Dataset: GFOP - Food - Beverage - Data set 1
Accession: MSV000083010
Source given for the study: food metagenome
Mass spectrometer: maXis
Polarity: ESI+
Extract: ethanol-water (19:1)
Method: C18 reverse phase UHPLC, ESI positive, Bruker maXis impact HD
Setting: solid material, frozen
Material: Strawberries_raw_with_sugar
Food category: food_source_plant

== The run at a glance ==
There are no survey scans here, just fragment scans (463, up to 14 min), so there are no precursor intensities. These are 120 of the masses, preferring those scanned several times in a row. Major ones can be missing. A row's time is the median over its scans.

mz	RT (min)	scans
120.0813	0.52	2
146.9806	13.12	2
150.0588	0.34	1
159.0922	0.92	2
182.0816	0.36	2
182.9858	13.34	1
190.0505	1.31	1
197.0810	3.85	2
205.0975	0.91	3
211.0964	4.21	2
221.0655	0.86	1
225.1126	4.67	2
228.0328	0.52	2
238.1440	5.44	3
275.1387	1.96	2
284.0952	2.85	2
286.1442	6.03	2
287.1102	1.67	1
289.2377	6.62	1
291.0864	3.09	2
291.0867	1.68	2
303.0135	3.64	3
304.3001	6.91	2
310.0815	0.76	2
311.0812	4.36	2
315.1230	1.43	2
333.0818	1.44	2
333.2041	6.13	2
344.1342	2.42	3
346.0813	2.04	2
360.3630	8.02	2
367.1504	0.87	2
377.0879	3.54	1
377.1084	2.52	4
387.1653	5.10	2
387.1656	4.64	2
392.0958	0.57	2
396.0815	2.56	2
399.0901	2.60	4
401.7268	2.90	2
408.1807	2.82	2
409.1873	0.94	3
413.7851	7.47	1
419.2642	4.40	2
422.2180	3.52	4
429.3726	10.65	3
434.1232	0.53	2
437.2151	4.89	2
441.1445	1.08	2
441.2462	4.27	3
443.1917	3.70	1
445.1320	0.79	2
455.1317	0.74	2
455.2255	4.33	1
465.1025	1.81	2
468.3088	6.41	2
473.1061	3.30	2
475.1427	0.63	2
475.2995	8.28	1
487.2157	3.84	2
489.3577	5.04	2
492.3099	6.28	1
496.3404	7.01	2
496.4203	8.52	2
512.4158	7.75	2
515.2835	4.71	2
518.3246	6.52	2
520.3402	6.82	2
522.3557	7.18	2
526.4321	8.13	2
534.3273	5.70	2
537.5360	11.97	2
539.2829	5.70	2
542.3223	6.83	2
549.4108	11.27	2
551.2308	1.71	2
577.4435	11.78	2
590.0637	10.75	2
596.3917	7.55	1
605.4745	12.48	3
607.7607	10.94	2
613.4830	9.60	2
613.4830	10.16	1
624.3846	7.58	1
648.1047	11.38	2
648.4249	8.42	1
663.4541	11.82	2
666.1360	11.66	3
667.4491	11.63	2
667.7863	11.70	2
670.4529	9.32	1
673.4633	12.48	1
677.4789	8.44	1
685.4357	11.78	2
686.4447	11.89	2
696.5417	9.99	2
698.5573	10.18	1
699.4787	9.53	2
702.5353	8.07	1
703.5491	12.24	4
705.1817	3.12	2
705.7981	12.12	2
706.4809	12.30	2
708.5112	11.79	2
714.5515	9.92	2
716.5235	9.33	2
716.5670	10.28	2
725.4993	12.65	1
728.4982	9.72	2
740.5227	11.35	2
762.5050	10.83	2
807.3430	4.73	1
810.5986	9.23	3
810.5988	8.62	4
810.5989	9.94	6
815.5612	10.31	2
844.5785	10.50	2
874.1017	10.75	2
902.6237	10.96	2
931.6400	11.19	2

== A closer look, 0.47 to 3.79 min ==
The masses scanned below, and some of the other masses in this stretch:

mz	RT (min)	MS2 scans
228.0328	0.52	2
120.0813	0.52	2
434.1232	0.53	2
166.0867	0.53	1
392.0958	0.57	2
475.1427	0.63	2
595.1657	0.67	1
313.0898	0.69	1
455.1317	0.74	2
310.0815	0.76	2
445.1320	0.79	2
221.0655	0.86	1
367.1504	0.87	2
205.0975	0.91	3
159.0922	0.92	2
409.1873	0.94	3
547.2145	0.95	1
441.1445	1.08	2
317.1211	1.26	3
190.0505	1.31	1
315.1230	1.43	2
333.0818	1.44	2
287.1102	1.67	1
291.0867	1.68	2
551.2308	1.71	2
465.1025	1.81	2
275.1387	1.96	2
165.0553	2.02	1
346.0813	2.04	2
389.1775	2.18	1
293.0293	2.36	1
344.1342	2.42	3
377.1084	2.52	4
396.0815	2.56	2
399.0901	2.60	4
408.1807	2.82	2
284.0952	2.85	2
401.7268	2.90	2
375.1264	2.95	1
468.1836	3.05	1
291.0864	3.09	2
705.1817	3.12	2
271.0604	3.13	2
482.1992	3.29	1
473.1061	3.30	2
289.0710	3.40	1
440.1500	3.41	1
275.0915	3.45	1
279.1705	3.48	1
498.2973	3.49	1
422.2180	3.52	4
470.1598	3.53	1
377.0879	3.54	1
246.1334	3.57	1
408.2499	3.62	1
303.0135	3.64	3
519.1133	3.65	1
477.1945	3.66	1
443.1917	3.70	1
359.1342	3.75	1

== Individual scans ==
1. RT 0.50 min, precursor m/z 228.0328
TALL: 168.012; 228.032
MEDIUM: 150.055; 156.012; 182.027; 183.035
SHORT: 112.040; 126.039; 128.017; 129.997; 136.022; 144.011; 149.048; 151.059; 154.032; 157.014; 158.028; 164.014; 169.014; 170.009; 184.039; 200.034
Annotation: C9H10NO4S+; most likely C9H9NO4S as [M+H]+. No structure assigned. Estimated probability 0.96. Class: Benzothiazines.
Chance of each structure for C9H9NO4S [M+H]+: O=C(O)C1CSc2cc(O)c(O)cc2N1 (in silico), p=18%; O=C(O)C1CSc2c(O)ccc(O)c2N1 (in silico), p=3%; other, p=79%
Fragment ions: 150.055 C8H8NO2+; 154.032 C7H8NOS+; 156.012 C6H6NO2S+; 168.012 C7H6NO2S+; 182.027 C8H8NO2S+; 183.035 C8H9NO2S+•; 228.032 C9H10NO4S+ (precursor)

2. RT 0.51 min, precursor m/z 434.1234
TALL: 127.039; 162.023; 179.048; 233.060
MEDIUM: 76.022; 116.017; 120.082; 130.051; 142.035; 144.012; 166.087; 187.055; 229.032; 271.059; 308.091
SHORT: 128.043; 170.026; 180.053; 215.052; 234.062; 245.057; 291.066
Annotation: C16H24N3O9S+; most likely C16H23N3O9S as [M+H]+. No structure assigned. Estimated probability 0.95. Class: Carboxylic acids and derivatives.
Fragment ions: 76.022 C2H6NS+; 116.017 C4H6NOS+; 120.082 C8H10N+; 127.039 C6H7O3+; 130.051 C5H8NO3+; 142.035 C2H8NO6+; 144.012 C5H6NO2S+; 162.023 C5H8NO3S+; 166.087 C9H12NO2+; 179.048 C5H11N2O3S+; 215.052 C4H11N2O8+; 291.066 C10H15N2O6S+; 308.091 C10H18N3O6S+

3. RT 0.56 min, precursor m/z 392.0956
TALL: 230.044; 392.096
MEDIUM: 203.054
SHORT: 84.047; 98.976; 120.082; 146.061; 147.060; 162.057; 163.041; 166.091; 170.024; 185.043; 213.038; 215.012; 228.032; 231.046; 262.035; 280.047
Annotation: C16H19NNaO9+; most likely C16H19NO9 as [M+Na]+. No structure assigned. Estimated probability 0.95.
Chance of each structure for C16H19NO9 [M+Na]+: O=C(O)CC1(OC2OC(CO)C(O)C(O)C2O)C(=O)Nc2ccccc21, p=16%; other, p=84%
Fragment ions: 120.082 C8H10N+; 146.061 C9H8NO+; 203.054 C6H12NaO6+; 213.038 C7H10NaO6+; 230.044 C10H9NNaO4+; 392.096 C16H19NNaO9+ (precursor)

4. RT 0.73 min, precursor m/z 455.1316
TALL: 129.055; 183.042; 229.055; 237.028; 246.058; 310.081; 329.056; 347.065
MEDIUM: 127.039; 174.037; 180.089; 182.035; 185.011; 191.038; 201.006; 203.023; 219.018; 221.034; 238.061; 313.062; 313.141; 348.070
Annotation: By mass alone: 129.055 C6H9O3+, 127.039 C6H7O3+.

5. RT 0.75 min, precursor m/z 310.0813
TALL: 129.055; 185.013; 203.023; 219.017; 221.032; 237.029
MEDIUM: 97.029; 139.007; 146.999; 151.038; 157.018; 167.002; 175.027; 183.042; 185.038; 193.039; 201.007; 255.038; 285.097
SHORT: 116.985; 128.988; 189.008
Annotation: By mass alone: 129.055 C6H9O3+, 97.029 C5H5O2+.

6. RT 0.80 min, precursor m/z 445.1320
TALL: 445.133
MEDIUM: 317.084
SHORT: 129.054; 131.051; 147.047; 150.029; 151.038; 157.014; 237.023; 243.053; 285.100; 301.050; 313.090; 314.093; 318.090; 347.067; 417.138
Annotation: C17H26NaO12+; most likely C17H26O12 as [M+Na]+. No structure assigned. Estimated probability 0.95.
Chance of each structure for C17H26O12 [M+Na]+: CC1=C(OC2OC(COC3OCC(O)C(O)C3O)C(O)C(O)C2O)C(=O)C(C)O1 (in silico), p=21%; other, p=79%
Fragment ions: 129.054 C6H9O3+; 151.038 C6H8NaO3+; 157.014 C6H5O5+; 237.023 C5H10NaO9+; 313.090 C12H18NaO8+; 317.084 C11H18NaO9+; 417.138 C16H26NaO11+; 445.133 C17H26NaO12+ (precursor)

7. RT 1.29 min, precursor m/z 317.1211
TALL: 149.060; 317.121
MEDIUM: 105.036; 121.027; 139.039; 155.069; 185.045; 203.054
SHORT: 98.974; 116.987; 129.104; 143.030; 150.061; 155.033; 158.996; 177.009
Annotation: C12H22NaO8+; most likely C12H22O8 as [M+Na]+. No structure assigned. Estimated probability 0.94.
Fragment ions: 121.027 C5H6NaO2+; 139.039 C7H7O3+; 149.060 C9H9O2+; 155.033 C5H8NaO4+; 155.069 C6H12NaO3+; 203.054 C6H12NaO6+; 317.121 C12H22NaO8+ (precursor)

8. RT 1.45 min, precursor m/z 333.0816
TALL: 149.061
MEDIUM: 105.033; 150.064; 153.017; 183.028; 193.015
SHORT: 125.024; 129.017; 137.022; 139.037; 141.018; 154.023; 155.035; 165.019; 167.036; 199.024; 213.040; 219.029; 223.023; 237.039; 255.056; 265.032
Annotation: Losses from the precursor: C6H12O6 to 153.017. By mass alone: 155.035 C7H7O4+.

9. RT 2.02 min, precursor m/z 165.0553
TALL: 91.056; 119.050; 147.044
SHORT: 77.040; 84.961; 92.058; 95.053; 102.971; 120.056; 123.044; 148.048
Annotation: Ion formula probably C9H9O3+. Another ion of the same compound would help confirm this. Estimated probability 0.56.
Fragment ions: 119.050 C8H7O+; 147.044 C9H7O2+

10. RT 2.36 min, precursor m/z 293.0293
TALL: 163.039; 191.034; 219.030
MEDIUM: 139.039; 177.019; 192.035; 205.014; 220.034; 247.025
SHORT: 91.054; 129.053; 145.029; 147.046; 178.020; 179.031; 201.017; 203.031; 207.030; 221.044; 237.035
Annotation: The ion is C13H9O8+. Estimated probability 0.98.
Fragment ions: 145.029 C9H5O2+; 163.039 C9H7O3+; 177.019 C9H5O4+; 191.034 C10H7O4+; 207.030 C10H7O5+; 219.030 C11H7O5+; 247.025 C12H7O6+

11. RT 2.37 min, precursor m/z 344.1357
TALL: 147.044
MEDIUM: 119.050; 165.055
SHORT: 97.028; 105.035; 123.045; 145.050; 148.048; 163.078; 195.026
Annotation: Tentatively Coumaroyl Hexoside, O=C(C=Cc1ccc(O)cc1)OC1OC(CO)C(O)C(O)C1O or a related isomer (C15H18O8, [M+NH4]+). Estimated probability 0.55. Class: Cinnamic acids and derivatives.
Fragment ions: 119.050 C8H7O+; 147.044 C9H7O2+; 165.055 C9H9O3+

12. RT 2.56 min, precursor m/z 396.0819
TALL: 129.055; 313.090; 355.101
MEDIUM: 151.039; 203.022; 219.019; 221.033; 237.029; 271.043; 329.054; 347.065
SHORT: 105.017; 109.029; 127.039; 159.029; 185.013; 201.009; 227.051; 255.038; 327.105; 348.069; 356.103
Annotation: By mass alone: 129.055 C6H9O3+, 109.029 C6H5O2+.

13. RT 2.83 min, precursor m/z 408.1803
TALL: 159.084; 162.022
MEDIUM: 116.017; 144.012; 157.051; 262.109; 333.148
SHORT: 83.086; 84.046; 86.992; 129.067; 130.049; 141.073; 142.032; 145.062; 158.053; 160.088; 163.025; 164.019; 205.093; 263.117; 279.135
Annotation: C16H30N3O7S+; most likely C16H29N3O7S as [M+H]+. No structure assigned. Estimated probability 0.97. Class: Carboxylic acids and derivatives.
Fragment ions: 83.086 C6H11+; 116.017 C4H6NOS+; 129.067 C5H9N2O2+; 142.032 C6H8NOS+; 144.012 C5H6NO2S+; 157.051 C7H9O4+; 159.084 C8H15OS+; 162.022 C5H8NO3S+; 333.148 C14H25N2O5S+

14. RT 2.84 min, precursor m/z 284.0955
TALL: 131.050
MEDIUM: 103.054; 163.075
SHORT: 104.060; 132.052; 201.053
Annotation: The ion is C13H18NO4S+. Estimated probability 1.00. Class: Carboxylic acids and derivatives.
Fragment ions: 103.054 C8H7+; 131.050 C9H7O+; 163.075 C10H11O2+

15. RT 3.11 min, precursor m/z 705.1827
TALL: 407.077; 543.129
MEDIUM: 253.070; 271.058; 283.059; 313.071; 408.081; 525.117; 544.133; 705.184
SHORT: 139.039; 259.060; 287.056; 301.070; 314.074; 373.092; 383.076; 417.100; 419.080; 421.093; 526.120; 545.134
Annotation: The ion is C36H33O15+. Estimated probability 0.94.
Fragment ions: 139.039 C7H7O3+; 259.060 C14H11O5+; 287.056 C15H11O6+; 301.070 C16H13O6+; 313.071 C17H13O6+; 373.092 C19H17O8+; 383.076 C20H15O8+; 407.077 C22H15O8+; 421.093 C23H17O8+; 525.117 C30H21O9+; 543.129 C30H23O10+; 705.184 C36H33O15+ (precursor)

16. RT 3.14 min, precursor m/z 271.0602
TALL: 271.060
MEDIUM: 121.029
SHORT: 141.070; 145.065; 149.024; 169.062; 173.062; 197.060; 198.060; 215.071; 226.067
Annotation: The ion is C15H11O5+. Estimated probability 1.00. Class: Flavonoids.
Fragment ions: 121.029 C7H5O2+; 141.070 C11H9+; 149.024 C8H5O3+; 197.060 C13H9O2+; 215.071 C13H11O3+; 271.060 C15H11O5+ (precursor)

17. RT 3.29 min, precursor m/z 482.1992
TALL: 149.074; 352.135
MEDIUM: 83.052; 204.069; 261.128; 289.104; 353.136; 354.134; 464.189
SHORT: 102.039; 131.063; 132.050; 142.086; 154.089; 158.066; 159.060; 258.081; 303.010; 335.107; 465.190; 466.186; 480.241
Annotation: C19H36N3O7S2+; most likely C19H35N3O7S2 as [M+H]+. No structure assigned. Estimated probability 0.85. Class: Carboxylic acids and derivatives.
Fragment ions: 131.063 C5H11N2S+; 142.086 C7H12NO2+; 149.074 C5H13N2OS+; 159.060 C6H11N2OS+; 204.069 C8H14NO3S+; 258.081 C11H16NO4S+; 289.104 C11H17N2O7+; 335.107 C16H19N2O4S+; 352.135 C16H22N3O4S+; 354.134 C12H24N3O7S+; 464.189 C19H34N3O6S2+

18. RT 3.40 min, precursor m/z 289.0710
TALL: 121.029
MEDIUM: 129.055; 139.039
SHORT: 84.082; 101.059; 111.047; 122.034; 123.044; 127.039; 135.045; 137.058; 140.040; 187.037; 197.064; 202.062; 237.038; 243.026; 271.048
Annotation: C15H13O6+; most likely C15H12O6 as [M+H]+. No structure assigned. Estimated probability 0.94.
Chance of each structure for C15H12O6 [M+H]+: O=C(Cc1c(O)cc(O)cc1O)C(=O)c1ccc(O)cc1, p=16%; 2-(4-hydroxyphenyl)chromene-2,3,5,7-tetrol, OC1=Cc2c(O)cc(O)cc2OC1(O)c1ccc(O)cc1, p=7%; O=C1C=C(O)C2=C(O)CC(O)(c3ccc(O)cc3)OC2=C1, p=6%; 2,4,4',6-tetrahydroxydibenzoylmethane, O=C(CC(=O)c1c(O)cc(O)cc1O)c1ccc(O)cc1, p=3%; other, p=68%
Fragment ions: 121.029 C7H5O2+; 139.039 C7H7O3+

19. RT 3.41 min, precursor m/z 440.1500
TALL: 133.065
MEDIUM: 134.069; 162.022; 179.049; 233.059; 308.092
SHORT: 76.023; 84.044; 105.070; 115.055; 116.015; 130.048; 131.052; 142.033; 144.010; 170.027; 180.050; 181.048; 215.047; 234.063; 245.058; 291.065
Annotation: Level 3: related to the [M+H]+ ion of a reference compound, COc1cc(CNC(CCC(=O)NC(CS)C(=O)NCC(=O)O)C(=O)O)cc(OC)c1O, with -H2O2 (-34.0055 Da). That gives C19H25N3O7S ([M+H]+). Likely change: H2O2 fewer. The link is tentative.
Fragment ions: 84.044 C4H6NO+; 133.065 C9H9O+; 142.033 C6H8NOS+; 162.022 C5H8NO3S+; 170.027 C7H8NO2S+; 233.059 C8H13N2O4S+

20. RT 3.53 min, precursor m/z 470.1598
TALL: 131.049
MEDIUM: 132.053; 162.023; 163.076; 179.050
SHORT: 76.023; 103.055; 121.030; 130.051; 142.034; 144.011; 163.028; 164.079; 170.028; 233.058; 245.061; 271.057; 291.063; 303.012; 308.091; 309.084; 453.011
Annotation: C20H28N3O8S+; most likely C20H27N3O8S as [M+H]+. No structure assigned. Estimated probability 0.99. Class: Carboxylic acids and derivatives.
Chance of each structure for C20H27N3O8S [M+H]+: COc1cc(C=CCSCC(NC(=O)CCC(N)C(=O)O)C(=O)NCC(=O)O)ccc1O, p=23%; COc1cc(C=CCNC(CCC(=O)NC(CS)C(=O)NCC(=O)O)C(=O)O)ccc1O (in silico), p=5%; other, p=72%
Fragment ions: 103.055 C8H7+; 131.049 C9H7O+; 162.023 C5H8NO3S+; 163.076 C10H11O2+

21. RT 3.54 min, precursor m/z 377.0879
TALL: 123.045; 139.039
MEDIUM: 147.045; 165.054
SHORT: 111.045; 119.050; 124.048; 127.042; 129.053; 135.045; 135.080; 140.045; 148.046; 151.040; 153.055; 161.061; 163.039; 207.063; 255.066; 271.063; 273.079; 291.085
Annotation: C18H17O9+; most likely C18H16O9 as [M+H]+. No structure assigned. Estimated probability 0.99. Class: Flavonoids.
Chance of each structure for C18H16O9 [M+H]+: O=C(O)CC(=O)OC1Cc2c(O)cc(O)cc2OC1c1ccc(O)c(O)c1 (in silico), p=18%; other, p=82%
Fragment ions: 123.045 C7H7O2+; 139.039 C7H7O3+; 147.045 C9H7O2+; 151.040 C8H7O3+; 165.054 C9H9O3+

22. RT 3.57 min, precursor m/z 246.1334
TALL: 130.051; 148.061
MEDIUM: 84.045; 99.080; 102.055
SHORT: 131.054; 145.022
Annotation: Level 2: Glu-C6:0 | C11H19NO5 | [M+H]+ | CCCCCC(=O)NC(CCC(=O)O)C(=O)O.
Fragment ions: 84.045 C4H6NO+; 99.080 C6H11O+ from *C(=O)CCCCC; 102.055 C4H8NO2+; 130.051 C5H8NO3+; 148.061 C5H10NO4+ from *NC(CCC(=O)O)C(=O)O

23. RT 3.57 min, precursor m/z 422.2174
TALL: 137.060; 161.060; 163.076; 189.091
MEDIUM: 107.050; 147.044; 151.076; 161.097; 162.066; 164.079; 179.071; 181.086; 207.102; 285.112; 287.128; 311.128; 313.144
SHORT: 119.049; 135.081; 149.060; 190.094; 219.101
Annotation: C22H32NO7+; most likely C22H28O7 as [M+NH4]+. No structure assigned. Estimated probability 0.98.
Fragment ions: 107.050 C7H7O+; 119.049 C8H7O+; 135.081 C9H11O+; 137.060 C8H9O2+; 147.044 C9H7O2+; 149.060 C9H9O2+; 151.076 C9H11O2+; 161.060 C10H9O2+; 161.097 C11H13O+; 163.076 C10H11O2+; 179.071 C10H11O3+; 181.086 C10H13O3+; 189.091 C12H13O2+; 207.102 C12H15O3+; 219.101 C13H15O3+; 287.128 C17H19O4+; 311.128 C19H19O4+; 313.144 C19H21O4+

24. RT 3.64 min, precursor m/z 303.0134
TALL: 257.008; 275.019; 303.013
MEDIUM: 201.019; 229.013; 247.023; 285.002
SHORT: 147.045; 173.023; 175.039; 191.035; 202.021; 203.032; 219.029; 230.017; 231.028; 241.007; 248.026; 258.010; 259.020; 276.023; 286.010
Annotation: Putatively Ellagic acid (C14H6O8, [M+H]+): O=c1oc2c(O)c(O)cc3c(=O)oc4c(O)c(O)cc1c4c23. (Phenylpropanoids and polyketides > Tannins).
Fragment ions: 219.029 C11H7O5+; 275.019 C13H7O7+; 303.013 C14H7O8+ (precursor)

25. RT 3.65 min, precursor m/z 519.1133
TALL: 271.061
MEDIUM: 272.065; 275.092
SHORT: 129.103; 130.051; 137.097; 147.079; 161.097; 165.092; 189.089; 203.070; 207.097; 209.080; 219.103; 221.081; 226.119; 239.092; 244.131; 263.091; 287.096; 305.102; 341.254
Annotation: The ion is C24H23O13+. Estimated probability 0.98.
Fragment ions: 161.097 C11H13O+; 165.092 C10H13O2+; 219.103 C13H15O3+; 221.081 C12H13O4+; 239.092 C12H15O5+; 263.091 C14H15O5+; 271.061 C15H11O5+; 275.092 C15H15O5+

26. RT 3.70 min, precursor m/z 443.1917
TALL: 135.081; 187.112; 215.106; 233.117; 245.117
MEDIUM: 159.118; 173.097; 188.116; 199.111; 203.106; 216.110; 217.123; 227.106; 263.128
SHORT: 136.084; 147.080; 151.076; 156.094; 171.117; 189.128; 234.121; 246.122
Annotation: C21H31O10+; most likely C21H30O10 as [M+H]+. No structure assigned. Estimated probability 0.99. Class: Prenol lipids.
Chance of each structure for C21H30O10 [M+H]+: CC(C=CC1(O)C(C)=CC(=O)CC1(C)COC1OC(CO)C(O)C(O)C1O)=CC(=O)O, p=8%; CC(C=CC1(O)C(COC2OC(CO)C(O)C(O)C2O)=CC(=O)CC1(C)C)=CC(=O)O, p=5%; other, p=87%
Fragment ions: 135.081 C9H11O+; 147.080 C10H11O+; 151.076 C9H11O2+; 159.118 C12H15+; 171.117 C13H15+; 173.097 C12H13O+; 187.112 C13H15O+; 189.128 C13H17O+; 215.106 C14H15O2+; 217.123 C14H17O2+; 233.117 C14H17O3+; 263.128 C15H19O4+

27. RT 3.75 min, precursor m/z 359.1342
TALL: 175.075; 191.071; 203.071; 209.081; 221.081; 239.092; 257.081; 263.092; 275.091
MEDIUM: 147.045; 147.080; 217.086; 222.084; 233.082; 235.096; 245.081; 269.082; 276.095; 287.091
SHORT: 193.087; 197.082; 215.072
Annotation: C16H23O9+; most likely C16H22O9 as [M+H]+. No structure assigned. Estimated probability 0.99.
Fragment ions: 147.045 C9H7O2+; 147.080 C10H11O+; 175.075 C11H11O2+; 191.071 C11H11O3+; 193.087 C11H13O3+; 197.082 C10H13O4+; 209.081 C11H13O4+; 215.072 C13H11O3+; 217.086 C13H13O3+; 221.081 C12H13O4+; 233.082 C13H13O4+; 239.092 C12H15O5+; 245.081 C14H13O4+; 257.081 C15H13O4+; 263.092 C14H15O5+; 269.082 C16H13O4+

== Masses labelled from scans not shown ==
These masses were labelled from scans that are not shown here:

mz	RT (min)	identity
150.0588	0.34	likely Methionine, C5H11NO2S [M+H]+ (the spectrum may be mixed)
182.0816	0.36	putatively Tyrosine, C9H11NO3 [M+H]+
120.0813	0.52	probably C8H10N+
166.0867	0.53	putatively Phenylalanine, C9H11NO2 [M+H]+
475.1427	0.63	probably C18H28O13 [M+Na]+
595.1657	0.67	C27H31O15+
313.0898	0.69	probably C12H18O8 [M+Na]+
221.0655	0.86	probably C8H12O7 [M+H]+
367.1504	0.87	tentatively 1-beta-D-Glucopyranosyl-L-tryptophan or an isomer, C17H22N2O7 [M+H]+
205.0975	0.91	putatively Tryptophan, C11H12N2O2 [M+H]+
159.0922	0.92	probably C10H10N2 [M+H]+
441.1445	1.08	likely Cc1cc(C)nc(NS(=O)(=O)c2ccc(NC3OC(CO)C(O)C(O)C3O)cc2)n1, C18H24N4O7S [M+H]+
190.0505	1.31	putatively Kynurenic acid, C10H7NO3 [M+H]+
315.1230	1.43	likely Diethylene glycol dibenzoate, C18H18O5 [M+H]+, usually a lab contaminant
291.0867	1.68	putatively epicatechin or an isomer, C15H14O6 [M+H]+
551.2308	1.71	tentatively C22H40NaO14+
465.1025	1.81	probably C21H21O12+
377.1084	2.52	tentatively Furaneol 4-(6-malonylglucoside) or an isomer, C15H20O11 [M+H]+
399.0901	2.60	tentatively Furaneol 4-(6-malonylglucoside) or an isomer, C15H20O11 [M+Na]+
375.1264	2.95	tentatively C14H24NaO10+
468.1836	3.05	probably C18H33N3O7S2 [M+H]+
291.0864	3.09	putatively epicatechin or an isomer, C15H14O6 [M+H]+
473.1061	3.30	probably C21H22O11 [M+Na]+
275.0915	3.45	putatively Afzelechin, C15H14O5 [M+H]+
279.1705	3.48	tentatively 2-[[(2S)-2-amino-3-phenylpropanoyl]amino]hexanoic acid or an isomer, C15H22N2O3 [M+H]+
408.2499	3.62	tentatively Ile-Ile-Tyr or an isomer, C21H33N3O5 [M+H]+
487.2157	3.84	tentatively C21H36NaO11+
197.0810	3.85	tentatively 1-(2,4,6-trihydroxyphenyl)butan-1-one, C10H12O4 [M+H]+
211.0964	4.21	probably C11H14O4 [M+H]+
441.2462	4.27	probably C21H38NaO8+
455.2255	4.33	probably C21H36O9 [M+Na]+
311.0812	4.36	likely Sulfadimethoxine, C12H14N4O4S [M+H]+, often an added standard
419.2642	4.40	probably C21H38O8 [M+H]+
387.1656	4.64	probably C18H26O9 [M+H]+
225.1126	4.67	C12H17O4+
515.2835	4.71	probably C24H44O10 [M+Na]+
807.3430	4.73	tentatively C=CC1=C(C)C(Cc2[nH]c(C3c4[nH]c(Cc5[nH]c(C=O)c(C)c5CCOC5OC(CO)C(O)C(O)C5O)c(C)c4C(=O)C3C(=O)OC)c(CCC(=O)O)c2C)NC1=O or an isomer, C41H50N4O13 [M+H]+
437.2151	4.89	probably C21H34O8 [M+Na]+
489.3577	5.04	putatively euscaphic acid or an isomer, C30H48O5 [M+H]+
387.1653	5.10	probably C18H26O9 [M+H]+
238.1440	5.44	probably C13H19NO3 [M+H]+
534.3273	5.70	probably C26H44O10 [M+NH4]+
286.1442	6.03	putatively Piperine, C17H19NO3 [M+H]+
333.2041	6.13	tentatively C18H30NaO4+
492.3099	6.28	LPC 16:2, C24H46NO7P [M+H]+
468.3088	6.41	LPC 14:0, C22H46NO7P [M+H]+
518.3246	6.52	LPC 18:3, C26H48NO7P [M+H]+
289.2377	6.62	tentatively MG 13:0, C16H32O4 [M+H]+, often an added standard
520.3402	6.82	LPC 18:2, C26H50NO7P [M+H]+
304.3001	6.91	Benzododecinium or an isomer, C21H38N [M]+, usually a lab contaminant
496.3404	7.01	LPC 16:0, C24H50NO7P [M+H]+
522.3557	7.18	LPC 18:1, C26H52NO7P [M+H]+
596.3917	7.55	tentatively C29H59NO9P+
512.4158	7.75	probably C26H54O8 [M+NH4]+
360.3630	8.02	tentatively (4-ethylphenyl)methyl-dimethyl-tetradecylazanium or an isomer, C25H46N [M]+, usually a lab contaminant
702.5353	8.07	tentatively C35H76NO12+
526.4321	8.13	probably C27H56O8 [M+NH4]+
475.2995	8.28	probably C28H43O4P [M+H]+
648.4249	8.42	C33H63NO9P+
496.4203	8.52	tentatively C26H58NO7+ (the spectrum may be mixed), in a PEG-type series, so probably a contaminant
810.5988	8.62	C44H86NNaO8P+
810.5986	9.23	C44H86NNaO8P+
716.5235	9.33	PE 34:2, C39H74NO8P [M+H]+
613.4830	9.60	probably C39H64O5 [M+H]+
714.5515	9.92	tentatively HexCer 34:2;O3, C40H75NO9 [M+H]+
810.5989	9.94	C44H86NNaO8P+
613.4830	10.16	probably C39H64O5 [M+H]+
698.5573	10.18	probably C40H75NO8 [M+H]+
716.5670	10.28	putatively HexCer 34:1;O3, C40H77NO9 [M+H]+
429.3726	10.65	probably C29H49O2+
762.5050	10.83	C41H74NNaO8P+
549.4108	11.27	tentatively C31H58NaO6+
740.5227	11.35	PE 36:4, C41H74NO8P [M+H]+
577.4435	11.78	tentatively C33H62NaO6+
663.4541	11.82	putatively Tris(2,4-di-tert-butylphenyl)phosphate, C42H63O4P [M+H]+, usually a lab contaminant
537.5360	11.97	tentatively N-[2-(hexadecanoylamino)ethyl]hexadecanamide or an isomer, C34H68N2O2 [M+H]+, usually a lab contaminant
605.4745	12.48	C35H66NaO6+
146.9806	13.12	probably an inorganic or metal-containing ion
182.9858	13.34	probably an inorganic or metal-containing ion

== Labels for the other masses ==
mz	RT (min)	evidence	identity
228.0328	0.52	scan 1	probably C9H9NO4S [M+H]+
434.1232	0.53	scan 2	probably C16H23N3O9S [M+H]+
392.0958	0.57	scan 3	probably C16H19NO9 [M+Na]+
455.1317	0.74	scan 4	unknown
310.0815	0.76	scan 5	unknown
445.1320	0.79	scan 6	probably C17H26O12 [M+Na]+
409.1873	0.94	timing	probably [2M+H]+ of the molecule that gives 205.0975 (putatively Tryptophan)
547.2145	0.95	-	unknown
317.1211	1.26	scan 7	probably C12H22O8 [M+Na]+
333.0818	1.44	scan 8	unknown
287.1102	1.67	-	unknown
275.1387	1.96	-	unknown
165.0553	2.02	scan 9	tentatively C9H9O3+
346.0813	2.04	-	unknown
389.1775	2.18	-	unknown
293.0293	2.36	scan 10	C13H9O8+
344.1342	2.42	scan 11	tentatively Coumaroyl Hexoside or an isomer, C15H18O8 [M+NH4]+
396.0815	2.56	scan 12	unknown
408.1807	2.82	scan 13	probably C16H29N3O7S [M+H]+
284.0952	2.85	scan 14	C13H18NO4S+
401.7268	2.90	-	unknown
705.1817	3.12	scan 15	C36H33O15+
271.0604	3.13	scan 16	C15H11O5+
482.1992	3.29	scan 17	probably C19H35N3O7S2 [M+H]+
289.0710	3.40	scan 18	probably C15H12O6 [M+H]+
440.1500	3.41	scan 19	probably C19H25N3O7S [M+H]+
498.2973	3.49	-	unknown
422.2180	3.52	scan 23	probably C22H28O7 [M+NH4]+
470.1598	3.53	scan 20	probably C20H27N3O8S [M+H]+
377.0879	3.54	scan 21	probably C18H16O9 [M+H]+
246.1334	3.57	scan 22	putatively Glu-C6:0, C11H19NO5 [M+H]+
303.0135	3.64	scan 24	putatively Ellagic acid, C14H6O8 [M+H]+
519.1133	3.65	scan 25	C24H23O13+
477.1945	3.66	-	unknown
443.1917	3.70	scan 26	probably C21H30O10 [M+H]+
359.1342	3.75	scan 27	probably C16H22O9 [M+H]+
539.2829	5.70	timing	probably [M+Na]+ of the molecule that gives 534.3273 (C26H44O10)
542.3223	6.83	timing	probably [M+Na]+ of the molecule that gives 520.3402 (LPC 18:2)
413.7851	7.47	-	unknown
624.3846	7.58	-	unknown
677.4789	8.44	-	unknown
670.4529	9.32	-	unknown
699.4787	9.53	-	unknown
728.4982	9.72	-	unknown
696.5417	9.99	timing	probably [M+H-H2O]+ of the molecule that gives 714.5515 (tentatively HexCer 34:2;O3)
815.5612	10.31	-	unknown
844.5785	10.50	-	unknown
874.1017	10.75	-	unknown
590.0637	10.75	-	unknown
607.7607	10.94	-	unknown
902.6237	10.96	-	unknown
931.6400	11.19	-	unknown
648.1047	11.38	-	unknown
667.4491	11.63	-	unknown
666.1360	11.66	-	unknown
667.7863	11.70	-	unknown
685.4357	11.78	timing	probably [M+Na]+ of the molecule that gives 663.4541 (putatively Tris(2,4-di-tert-butylphenyl)phosphate), usually a lab contaminant
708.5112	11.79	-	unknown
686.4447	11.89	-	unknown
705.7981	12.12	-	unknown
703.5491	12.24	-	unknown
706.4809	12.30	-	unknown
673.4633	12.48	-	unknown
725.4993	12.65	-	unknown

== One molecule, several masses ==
- At 0.91 min, 2 masses probably come from one molecule, putatively Tryptophan (C11H12N2O2): 205.0975 [M+H]+ and 409.1873 [2M+H]+.
- At 5.70 min, 2 masses probably come from one molecule, C26H44O10: 534.3273 [M+NH4]+ and 539.2829 [M+Na]+.
- At 6.82 min, 2 masses probably come from one molecule, LPC 18:2 (C26H50NO7P): 520.3402 [M+H]+ and 542.3223 [M+Na]+.
- At 9.92 min, 2 masses probably come from one molecule, tentatively HexCer 34:2;O3 (C40H75NO9): 714.5515 [M+H]+ and 696.5417 [M+H-H2O]+.
- At 11.82 min, 2 masses probably come from one molecule, putatively Tris(2,4-di-tert-butylphenyl)phosphate (C42H63O4P), usually a lab contaminant: 663.4541 [M+H]+ and 685.4357 [M+Na]+.